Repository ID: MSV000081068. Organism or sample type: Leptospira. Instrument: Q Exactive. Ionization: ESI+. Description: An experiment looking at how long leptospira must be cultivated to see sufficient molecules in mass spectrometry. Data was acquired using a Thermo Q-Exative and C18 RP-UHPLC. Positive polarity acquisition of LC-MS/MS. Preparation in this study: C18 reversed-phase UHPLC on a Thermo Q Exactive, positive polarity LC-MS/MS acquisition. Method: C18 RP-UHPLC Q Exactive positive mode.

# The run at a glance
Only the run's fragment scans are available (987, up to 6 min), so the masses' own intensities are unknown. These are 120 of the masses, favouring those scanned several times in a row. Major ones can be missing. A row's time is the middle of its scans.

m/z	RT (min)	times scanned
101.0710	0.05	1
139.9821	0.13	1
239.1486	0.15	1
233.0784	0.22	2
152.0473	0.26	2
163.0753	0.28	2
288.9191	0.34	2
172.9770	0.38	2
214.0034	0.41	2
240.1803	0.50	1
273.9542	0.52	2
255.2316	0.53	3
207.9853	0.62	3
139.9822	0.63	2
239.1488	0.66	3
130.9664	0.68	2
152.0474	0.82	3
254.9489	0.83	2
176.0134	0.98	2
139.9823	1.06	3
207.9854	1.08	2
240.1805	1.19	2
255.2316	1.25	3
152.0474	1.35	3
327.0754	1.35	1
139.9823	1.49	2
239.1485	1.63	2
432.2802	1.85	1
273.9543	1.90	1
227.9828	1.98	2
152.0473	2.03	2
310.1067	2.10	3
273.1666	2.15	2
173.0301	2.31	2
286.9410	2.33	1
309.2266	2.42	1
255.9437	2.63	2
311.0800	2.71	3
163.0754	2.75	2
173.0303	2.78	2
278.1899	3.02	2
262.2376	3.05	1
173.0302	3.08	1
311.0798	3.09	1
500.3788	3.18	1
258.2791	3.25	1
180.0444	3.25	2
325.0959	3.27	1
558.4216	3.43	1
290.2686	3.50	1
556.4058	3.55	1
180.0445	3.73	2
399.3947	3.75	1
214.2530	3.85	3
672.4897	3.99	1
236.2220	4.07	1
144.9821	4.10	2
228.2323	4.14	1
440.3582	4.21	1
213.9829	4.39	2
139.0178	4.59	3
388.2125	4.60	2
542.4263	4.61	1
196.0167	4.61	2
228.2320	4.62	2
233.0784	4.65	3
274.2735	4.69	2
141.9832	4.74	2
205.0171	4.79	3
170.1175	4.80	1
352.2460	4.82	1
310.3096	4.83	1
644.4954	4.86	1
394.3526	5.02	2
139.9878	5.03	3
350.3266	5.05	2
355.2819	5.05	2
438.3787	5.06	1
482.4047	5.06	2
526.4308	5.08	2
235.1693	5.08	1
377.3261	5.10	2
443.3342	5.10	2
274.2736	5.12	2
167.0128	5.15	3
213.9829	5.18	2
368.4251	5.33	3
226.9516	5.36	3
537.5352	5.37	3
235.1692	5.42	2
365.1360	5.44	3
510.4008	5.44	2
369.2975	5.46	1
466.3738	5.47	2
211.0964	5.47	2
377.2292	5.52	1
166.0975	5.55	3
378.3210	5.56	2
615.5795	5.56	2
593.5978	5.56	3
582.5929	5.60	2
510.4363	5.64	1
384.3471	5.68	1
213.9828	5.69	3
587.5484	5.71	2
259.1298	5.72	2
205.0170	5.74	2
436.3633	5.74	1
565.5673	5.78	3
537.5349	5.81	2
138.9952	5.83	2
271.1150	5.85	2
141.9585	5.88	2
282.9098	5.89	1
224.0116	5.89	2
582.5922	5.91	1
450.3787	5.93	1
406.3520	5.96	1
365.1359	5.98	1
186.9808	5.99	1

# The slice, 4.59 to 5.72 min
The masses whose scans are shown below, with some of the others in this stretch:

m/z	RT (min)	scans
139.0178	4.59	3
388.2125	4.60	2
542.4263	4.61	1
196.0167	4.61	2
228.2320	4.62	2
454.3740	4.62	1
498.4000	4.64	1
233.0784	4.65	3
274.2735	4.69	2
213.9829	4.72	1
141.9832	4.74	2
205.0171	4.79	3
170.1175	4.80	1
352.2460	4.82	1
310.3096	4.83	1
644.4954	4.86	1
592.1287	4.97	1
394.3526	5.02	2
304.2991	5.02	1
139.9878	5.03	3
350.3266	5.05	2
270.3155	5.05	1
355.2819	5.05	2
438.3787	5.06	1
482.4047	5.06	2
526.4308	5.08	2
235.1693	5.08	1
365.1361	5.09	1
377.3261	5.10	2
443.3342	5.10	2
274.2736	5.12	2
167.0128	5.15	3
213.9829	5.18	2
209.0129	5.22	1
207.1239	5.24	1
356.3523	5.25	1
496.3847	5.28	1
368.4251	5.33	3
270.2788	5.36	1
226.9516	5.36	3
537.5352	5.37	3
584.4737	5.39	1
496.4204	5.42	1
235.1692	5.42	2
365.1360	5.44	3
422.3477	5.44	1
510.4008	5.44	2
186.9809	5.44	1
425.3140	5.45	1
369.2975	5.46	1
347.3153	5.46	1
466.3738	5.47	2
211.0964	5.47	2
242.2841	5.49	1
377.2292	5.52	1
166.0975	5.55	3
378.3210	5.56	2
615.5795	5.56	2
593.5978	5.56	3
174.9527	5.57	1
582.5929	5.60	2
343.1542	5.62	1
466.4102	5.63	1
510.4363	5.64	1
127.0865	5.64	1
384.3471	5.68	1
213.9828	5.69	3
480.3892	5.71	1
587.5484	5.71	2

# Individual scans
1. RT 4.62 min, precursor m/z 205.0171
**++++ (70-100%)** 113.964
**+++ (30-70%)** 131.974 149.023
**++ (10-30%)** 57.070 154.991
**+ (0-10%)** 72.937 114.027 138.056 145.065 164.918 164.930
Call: Likely inorganic or metal-containing ion. A better scan would help confirm this.

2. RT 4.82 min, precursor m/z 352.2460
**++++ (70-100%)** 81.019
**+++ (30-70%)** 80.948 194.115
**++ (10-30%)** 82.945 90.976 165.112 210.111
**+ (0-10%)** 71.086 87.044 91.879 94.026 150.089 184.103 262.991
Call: Ion C18H35NNaO4+, likely [M+Na]+ of C18H35NO4; structure open.
Fragment ions: 71.086 C5H11+; 87.044 C4H7O2+; 94.026 C3H5NNaO+; 150.089 C7H13NNaO+; 165.112 C7H17O4+; 194.115 C9H17NNaO2+; 210.111 C9H17NNaO3+
Candidates for C18H35NO4 [M+Na]+, with the chance of each: CCCCCCCCC1OOC(CCCCCCCC(N)=O)O1 (in silico) 0.18; none of these 0.82

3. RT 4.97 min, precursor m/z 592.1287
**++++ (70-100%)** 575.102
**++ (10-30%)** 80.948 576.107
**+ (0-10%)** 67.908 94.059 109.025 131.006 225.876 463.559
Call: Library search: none. Formula candidates: C24H30BrF3N3O6+ 0.20. Precursor loses NH3 to 575.102.

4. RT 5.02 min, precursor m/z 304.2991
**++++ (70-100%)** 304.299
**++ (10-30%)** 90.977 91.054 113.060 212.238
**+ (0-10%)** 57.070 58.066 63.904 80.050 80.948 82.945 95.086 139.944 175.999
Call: [M]+ of C21H38N: Benzododecinium, CCCCCCCCCCCC[N+](C)(C)Cc1ccccc1, or an isomer much like it. Class: Benzene and substituted derivatives.
Fragment ions: 57.070 C4H9+; 58.066 C3H8N+; 80.050 C5H6N+; 91.054 C7H7+; 95.086 C7H11+; 212.238 C14H30N+ (loss of C7H8); 304.299 precursor

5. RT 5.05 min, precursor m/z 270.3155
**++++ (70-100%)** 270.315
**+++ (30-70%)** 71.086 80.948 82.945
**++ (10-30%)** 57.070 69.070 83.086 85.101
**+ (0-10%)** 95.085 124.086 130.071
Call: Ion formula C18H40N+; adduct and structure open. A better scan would help confirm this.

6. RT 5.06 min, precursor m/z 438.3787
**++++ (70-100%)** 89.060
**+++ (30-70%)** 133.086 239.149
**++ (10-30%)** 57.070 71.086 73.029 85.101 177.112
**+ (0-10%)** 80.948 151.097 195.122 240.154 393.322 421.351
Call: Ion C23H52NO6+, likely [M+NH4]+ of C23H48O6; structure open. Class: Organooxygen compounds.
Fragment ions: 57.070 C4H9+; 71.086 C5H11+; 73.029 C3H5O2+; 85.101 C6H13+; 151.097 C6H15O4+; 195.122 C8H19O5+; 239.149 C10H23O6+; 393.322 C21H45O6+ (loss of C2H7N); 421.351 C23H49O6+ (loss of NH3)

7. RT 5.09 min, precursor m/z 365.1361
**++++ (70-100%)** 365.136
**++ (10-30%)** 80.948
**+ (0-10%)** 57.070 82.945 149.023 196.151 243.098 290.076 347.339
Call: Ion formula C20H22NaO5+; adduct and structure open. This ion alone may not settle the call.

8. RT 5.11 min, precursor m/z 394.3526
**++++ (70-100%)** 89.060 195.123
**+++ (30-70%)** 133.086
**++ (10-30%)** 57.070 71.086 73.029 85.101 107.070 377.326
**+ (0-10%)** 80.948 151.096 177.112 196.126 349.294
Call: Ion C21H48NO5+, likely [M+NH4]+ of C21H44O5; structure open. Class: Organooxygen compounds.
Fragment ions: 57.070 C4H9+; 71.086 C5H11+; 73.029 C3H5O2+; 85.101 C6H13+; 107.070 C4H11O3+; 151.096 C6H15O4+; 195.123 C8H19O5+; 377.326 C21H45O5+ (loss of NH3)

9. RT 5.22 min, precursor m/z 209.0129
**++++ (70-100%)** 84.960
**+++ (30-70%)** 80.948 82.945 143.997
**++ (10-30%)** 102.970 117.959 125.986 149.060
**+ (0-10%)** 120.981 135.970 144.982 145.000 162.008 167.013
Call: Likely inorganic or metal-containing ion.

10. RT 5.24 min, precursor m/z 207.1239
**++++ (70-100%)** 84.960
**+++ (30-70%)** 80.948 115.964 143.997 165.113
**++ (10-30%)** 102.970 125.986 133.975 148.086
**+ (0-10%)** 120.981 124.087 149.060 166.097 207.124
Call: Ion formula C10H15N4O+; adduct and structure open. This ion alone may not settle the call. Much of the strong signal is not assigned to this ion.

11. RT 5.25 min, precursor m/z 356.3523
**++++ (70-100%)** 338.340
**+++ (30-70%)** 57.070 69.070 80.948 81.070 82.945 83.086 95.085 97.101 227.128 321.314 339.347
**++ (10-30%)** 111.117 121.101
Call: Ion formula C22H46NO2+; adduct and structure open.
Fragment ions: 57.070 C4H9+; 69.070 C5H9+; 81.070 C6H9+; 83.086 C6H11+; 95.085 C7H11+; 97.101 C7H13+; 111.117 C8H15+; 121.101 C9H13+; 321.314 C22H41O+ (loss of H2O + NH3); 338.340 C22H44NO+ (loss of H2O)

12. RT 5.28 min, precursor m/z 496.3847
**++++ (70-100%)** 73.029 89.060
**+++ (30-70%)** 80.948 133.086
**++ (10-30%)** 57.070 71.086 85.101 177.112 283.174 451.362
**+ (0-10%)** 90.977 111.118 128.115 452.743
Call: Ion C25H54NO8+, likely [M+NH4]+ of C25H50O8; structure open. Class: Carboxylic acids and derivatives.
Fragment ions: 57.070 C4H9+; 71.086 C5H11+; 73.029 C3H5O2+; 85.101 C6H13+; 89.060 C4H9O2+; 133.086 C6H13O3+; 177.112 C8H17O4+; 451.362 C24H51O7+ (loss of CH3NO)
Candidates for C25H50O8 [M+NH4]+, with the chance of each: CCCCCCCCCCCCOCCOCCOCCOCCOCCOCCOC=O (in silico) 0.18; none of these 0.82

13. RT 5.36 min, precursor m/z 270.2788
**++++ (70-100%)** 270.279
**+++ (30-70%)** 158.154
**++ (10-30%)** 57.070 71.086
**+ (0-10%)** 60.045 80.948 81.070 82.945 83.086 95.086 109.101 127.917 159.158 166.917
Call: Ion C17H36NO+, likely [M+H]+ of C17H35NO; structure open.
Fragment ions: 57.070 C4H9+; 71.086 C5H11+; 81.070 C6H9+; 95.086 C7H11+; 109.101 C8H13+; 158.154 C9H20NO+; 270.279 precursor
Candidates for C17H35NO [M+H]+, with the chance of each: N,N-bis(2-ethylhexyl)formamide, CCCCC(CC)CN(C=O)CC(CC)CCCC 0.28; N,N-dioctylformamide, CCCCCCCCN(C=O)CCCCCCCC 0.06; N-octylnonanamide, CCCCCCCCNC(=O)CCCCCCCC 0.04; none of these 0.62

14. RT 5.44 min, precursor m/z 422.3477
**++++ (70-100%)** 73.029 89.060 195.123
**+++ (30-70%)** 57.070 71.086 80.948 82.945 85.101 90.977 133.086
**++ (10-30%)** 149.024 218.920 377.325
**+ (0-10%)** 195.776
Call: Ion C22H48NO6+, likely [M+NH4]+ of C22H44O6; structure open.
Fragment ions: 57.070 C4H9+; 71.086 C5H11+; 73.029 C3H5O2+; 85.101 C6H13+; 195.123 C8H19O5+; 377.325 C21H45O5+ (loss of CH3NO)

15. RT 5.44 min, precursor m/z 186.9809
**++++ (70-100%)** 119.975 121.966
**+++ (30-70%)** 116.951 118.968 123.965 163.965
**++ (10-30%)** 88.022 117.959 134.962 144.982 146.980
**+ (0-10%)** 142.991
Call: Likely inorganic or metal-containing ion.

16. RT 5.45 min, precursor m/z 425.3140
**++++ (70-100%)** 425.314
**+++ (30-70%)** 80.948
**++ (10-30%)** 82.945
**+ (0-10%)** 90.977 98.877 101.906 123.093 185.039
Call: Ion formula C25H42N2NaO2+; adduct and structure open. This ion alone may not settle the call.

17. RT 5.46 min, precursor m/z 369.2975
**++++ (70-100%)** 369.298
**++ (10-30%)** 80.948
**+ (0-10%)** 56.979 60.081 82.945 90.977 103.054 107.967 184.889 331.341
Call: Ion formula C20H42NaO4+; adduct and structure open. This ion alone may not settle the call.

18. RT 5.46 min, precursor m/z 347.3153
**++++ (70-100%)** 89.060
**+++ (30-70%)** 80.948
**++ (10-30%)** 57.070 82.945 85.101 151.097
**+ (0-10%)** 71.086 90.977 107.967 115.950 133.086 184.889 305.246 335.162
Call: Best ion formula, uncertain: C20H43O4+. This ion alone may not settle the call.
Fragment ions: 57.070 C4H9+; 71.086 C5H11+; 85.101 C6H13+; 151.097 C6H15O4+

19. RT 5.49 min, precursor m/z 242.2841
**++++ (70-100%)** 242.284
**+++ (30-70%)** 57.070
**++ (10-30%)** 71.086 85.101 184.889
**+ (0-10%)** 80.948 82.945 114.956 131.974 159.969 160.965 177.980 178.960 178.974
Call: Ion formula C16H36N+; adduct and structure open. Class: Organonitrogen compounds. A better scan would help confirm this.
Fragment ions: 57.070 C4H9+; 71.086 C5H11+; 85.101 C6H13+; 242.284 precursor

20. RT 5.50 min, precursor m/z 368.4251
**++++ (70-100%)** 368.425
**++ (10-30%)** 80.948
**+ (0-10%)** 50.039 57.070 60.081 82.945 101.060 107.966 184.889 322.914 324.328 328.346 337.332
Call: Best ion formula, uncertain: C25H54N+.

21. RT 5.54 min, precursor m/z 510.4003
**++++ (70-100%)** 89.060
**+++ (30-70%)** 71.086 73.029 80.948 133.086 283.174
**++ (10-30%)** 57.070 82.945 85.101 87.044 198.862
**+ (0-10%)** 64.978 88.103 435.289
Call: Ion C26H56NO8+, likely [M+NH4]+ of C26H52O8; structure open. Class: Carboxylic acids and derivatives.
Fragment ions: 57.070 C4H9+; 71.086 C5H11+; 73.029 C3H5O2+; 85.101 C6H13+; 87.044 C4H7O2+; 89.060 C4H9O2+; 133.086 C6H13O3+; 283.174 C12H27O7+
Candidates for C26H52O8 [M+NH4]+, with the chance of each: CCCCCCCCCCCCCOCCOCCOCCOCCOCCOCCOC=O (in silico) 0.05; CCCCCCCCCCCCCC(=O)OCCOCCOCCOCCOCCOCCO 0.05; none of these 0.90

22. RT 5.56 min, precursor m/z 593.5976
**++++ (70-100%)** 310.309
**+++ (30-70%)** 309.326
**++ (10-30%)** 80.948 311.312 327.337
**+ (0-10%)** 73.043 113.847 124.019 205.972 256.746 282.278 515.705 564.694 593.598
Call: Likely CCCCCCCCCCCCCCCCCC(=O)NCCNC(=O)CCCCCCCCCCCCCCCCC or a close isomer (C38H76N2O2, [M+H]+). Class: Fatty Acyls.
Fragment ions: 309.326 C20H41N2+; 310.309 C20H40NO+; 327.337 C20H43N2O+; 593.598 precursor

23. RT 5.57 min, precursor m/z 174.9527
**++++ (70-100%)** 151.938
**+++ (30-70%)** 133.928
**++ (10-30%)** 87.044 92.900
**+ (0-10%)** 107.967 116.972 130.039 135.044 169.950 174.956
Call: Likely inorganic or metal-containing ion.

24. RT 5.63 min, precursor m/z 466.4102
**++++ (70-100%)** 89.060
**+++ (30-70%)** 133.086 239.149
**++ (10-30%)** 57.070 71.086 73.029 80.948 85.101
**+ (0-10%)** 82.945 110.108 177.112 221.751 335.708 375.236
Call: Ion C25H56NO6+, likely [M+NH4]+ of C25H52O6; structure open. Class: Organooxygen compounds.
Fragment ions: 57.070 C4H9+; 71.086 C5H11+; 73.029 C3H5O2+; 85.101 C6H13+; 239.149 C10H23O6+
Candidates for C25H52O6 [M+NH4]+, with the chance of each: CCCCCCCCCCCCCCCOCCOCCOCCOCCOCCO 0.53; none of these 0.47

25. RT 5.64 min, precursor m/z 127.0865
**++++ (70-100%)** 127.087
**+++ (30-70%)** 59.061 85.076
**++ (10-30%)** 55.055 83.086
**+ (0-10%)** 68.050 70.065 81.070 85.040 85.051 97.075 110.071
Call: Ion C6H11N2O+, likely [M+H]+ of C6H10N2O; structure open.
Fragment ions: 55.055 C4H7+ (loss of C2H4N2O); 59.061 C2H7N2+ (loss of C4H4O); 68.050 C4H6N+ (loss of C2H5NO); 70.065 C4H8N+ (loss of C2H3NO); 85.040 C3H5N2O+ (loss of C3H6); 85.076 C4H9N2+ (loss of C2H2O); 97.075 C5H9N2+ (loss of CH2O); 127.087 precursor

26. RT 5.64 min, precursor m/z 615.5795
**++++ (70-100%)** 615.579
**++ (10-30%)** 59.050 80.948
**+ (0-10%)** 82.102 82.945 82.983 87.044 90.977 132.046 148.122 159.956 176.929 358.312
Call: Elutes with scan 22, and the two masses fit one molecule, C38H76N2O2, as [M+H]+ there and [M+Na]+ here. So this ion is probably C38H76N2NaO2+.

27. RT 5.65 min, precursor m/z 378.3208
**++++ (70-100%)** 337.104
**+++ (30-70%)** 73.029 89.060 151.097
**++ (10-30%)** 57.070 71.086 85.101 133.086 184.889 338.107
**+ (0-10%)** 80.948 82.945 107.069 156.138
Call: Ion C20H44NO5+, likely [M+NH4]+ of C20H40O5; structure open.
Fragment ions: 57.070 C4H9+; 71.086 C5H11+; 73.029 C3H5O2+; 85.101 C6H13+; 151.097 C6H15O4+

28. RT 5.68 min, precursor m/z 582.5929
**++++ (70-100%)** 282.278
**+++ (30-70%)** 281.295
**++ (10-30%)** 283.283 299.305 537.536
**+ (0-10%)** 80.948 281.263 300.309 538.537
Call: Likely N-[2-(hexadecanoylamino)ethyl]octadecanamide, CCCCCCCCCCCCCCCCCC(=O)NCCNC(=O)CCCCCCCCCCCCCCC or a close isomer (C36H72N2O2, [M+NH4]+).
Fragment ions: 281.295 C18H37N2+; 282.278 C18H36NO+; 299.305 C18H39N2O+; 537.536 C34H69N2O2+ (loss of C2H7N)

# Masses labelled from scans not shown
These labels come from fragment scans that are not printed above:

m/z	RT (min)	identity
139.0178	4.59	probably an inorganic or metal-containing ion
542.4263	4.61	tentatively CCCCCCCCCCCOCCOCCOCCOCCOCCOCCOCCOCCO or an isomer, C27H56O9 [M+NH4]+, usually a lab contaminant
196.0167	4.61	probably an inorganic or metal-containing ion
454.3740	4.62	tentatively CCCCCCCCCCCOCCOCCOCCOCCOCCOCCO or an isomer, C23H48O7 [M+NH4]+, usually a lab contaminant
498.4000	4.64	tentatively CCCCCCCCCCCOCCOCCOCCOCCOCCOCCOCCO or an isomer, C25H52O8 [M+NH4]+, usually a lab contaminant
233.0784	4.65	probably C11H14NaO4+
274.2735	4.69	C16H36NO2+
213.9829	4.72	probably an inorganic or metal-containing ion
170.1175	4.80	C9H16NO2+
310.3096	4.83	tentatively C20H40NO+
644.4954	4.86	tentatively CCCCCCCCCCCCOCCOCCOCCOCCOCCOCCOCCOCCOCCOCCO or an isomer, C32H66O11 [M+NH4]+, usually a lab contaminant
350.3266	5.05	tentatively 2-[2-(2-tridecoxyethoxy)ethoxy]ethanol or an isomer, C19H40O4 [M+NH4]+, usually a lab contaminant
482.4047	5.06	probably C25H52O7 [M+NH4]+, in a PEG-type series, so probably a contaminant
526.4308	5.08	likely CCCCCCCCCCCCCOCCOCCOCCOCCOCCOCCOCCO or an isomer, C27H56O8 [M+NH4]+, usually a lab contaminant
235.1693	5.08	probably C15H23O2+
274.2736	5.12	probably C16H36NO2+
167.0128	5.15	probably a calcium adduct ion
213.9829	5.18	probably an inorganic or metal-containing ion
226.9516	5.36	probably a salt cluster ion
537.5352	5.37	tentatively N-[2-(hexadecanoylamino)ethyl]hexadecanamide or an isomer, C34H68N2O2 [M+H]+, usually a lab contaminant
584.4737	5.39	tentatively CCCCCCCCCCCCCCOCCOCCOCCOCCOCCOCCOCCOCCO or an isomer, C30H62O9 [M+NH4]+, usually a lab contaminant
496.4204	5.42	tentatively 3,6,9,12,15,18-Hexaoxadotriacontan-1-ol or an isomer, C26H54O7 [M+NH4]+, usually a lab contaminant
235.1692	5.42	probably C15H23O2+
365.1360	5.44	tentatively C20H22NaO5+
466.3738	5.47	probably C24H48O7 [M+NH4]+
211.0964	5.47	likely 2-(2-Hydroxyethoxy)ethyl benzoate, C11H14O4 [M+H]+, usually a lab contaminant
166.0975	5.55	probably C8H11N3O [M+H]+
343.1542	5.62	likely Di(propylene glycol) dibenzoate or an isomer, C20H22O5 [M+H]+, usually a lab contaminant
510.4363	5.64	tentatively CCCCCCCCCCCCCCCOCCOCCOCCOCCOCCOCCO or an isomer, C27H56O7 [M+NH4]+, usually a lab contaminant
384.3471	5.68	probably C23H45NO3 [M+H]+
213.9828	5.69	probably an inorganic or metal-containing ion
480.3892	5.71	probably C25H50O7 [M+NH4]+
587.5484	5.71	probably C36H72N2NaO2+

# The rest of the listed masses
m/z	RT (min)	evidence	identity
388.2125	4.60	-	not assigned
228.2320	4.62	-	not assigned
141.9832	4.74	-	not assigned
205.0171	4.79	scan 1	probably an inorganic or metal-containing ion
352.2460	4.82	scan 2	probably C18H35NO4 [M+Na]+
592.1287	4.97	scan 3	not assigned
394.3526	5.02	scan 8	probably C21H44O5 [M+NH4]+, in a PEG-type series, so probably a contaminant
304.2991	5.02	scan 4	Benzododecinium or an isomer, C21H38N [M]+, usually a lab contaminant
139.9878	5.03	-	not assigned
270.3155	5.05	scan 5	probably C18H40N+
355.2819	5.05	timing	probably [M+Na]+ of the molecule that gives 350.3266 (tentatively 2-[2-(2-tridecoxyethoxy)ethoxy]ethanol or an isomer), usually a lab contaminant
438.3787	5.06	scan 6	probably C23H48O6 [M+NH4]+, in a PEG-type series, so probably a contaminant
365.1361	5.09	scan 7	probably C20H22NaO5+
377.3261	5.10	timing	probably [M+H]+ of the molecule that gives 394.3526 (C21H44O5), in a PEG-type series, so probably a contaminant
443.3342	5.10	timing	probably [M+Na]+ of the molecule that gives 438.3787 (C23H48O6), in a PEG-type series, so probably a contaminant
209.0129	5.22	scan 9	probably an inorganic or metal-containing ion
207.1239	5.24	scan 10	probably C10H15N4O+ (the spectrum may be mixed)
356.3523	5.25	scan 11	C22H46NO2+
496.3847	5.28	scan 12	probably C25H50O8 [M+NH4]+
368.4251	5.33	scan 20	tentatively C25H54N+
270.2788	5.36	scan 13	probably C17H35NO [M+H]+
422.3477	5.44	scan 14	probably C22H44O6 [M+NH4]+
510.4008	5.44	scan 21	probably C26H52O8 [M+NH4]+
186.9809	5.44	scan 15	probably an inorganic or metal-containing ion
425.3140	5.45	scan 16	probably C25H42N2NaO2+
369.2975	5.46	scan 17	probably C20H42NaO4+
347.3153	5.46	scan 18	tentatively C20H43O4+
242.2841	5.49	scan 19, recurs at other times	probably C16H36N+ (perhaps background, or a peak's tail)
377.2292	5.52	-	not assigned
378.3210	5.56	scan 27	probably C20H40O5 [M+NH4]+
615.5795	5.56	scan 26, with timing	probably [M+Na]+ of the molecule that gives 593.5978 (C38H76N2O2), usually a lab contaminant
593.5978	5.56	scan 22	likely CCCCCCCCCCCCCCCCCC(=O)NCCNC(=O)CCCCCCCCCCCCCCCCC or an isomer, C38H76N2O2 [M+H]+, usually a lab contaminant
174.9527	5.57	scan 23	probably an inorganic or metal-containing ion
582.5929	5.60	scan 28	likely N-[2-(hexadecanoylamino)ethyl]octadecanamide or an isomer, C36H72N2O2 [M+NH4]+, usually a lab contaminant
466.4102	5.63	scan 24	probably C25H52O6 [M+NH4]+
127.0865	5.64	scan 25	probably C6H10N2O [M+H]+

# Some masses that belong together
- At 5.02 min, 2 masses probably come from one molecule, C21H44O5, in a PEG-type series, so probably a contaminant: 394.3526 [M+NH4]+ and 377.3261 [M+H]+.
- At 5.05 min, 2 masses probably come from one molecule, tentatively 2-[2-(2-tridecoxyethoxy)ethoxy]ethanol or an isomer (C19H40O4), usually a lab contaminant: 350.3266 [M+NH4]+ and 355.2819 [M+Na]+.
- At 5.06 min, 2 masses probably come from one molecule, C23H48O6, in a PEG-type series, so probably a contaminant: 438.3787 [M+NH4]+ and 443.3342 [M+Na]+.
- At 5.56 min, 2 masses probably come from one molecule, likely CCCCCCCCCCCCCCCCCC(=O)NCCNC(=O)CCCCCCCCCCCCCCCCC or an isomer (C38H76N2O2), usually a lab contaminant: 593.5978 [M+H]+ and 615.5795 [M+Na]+.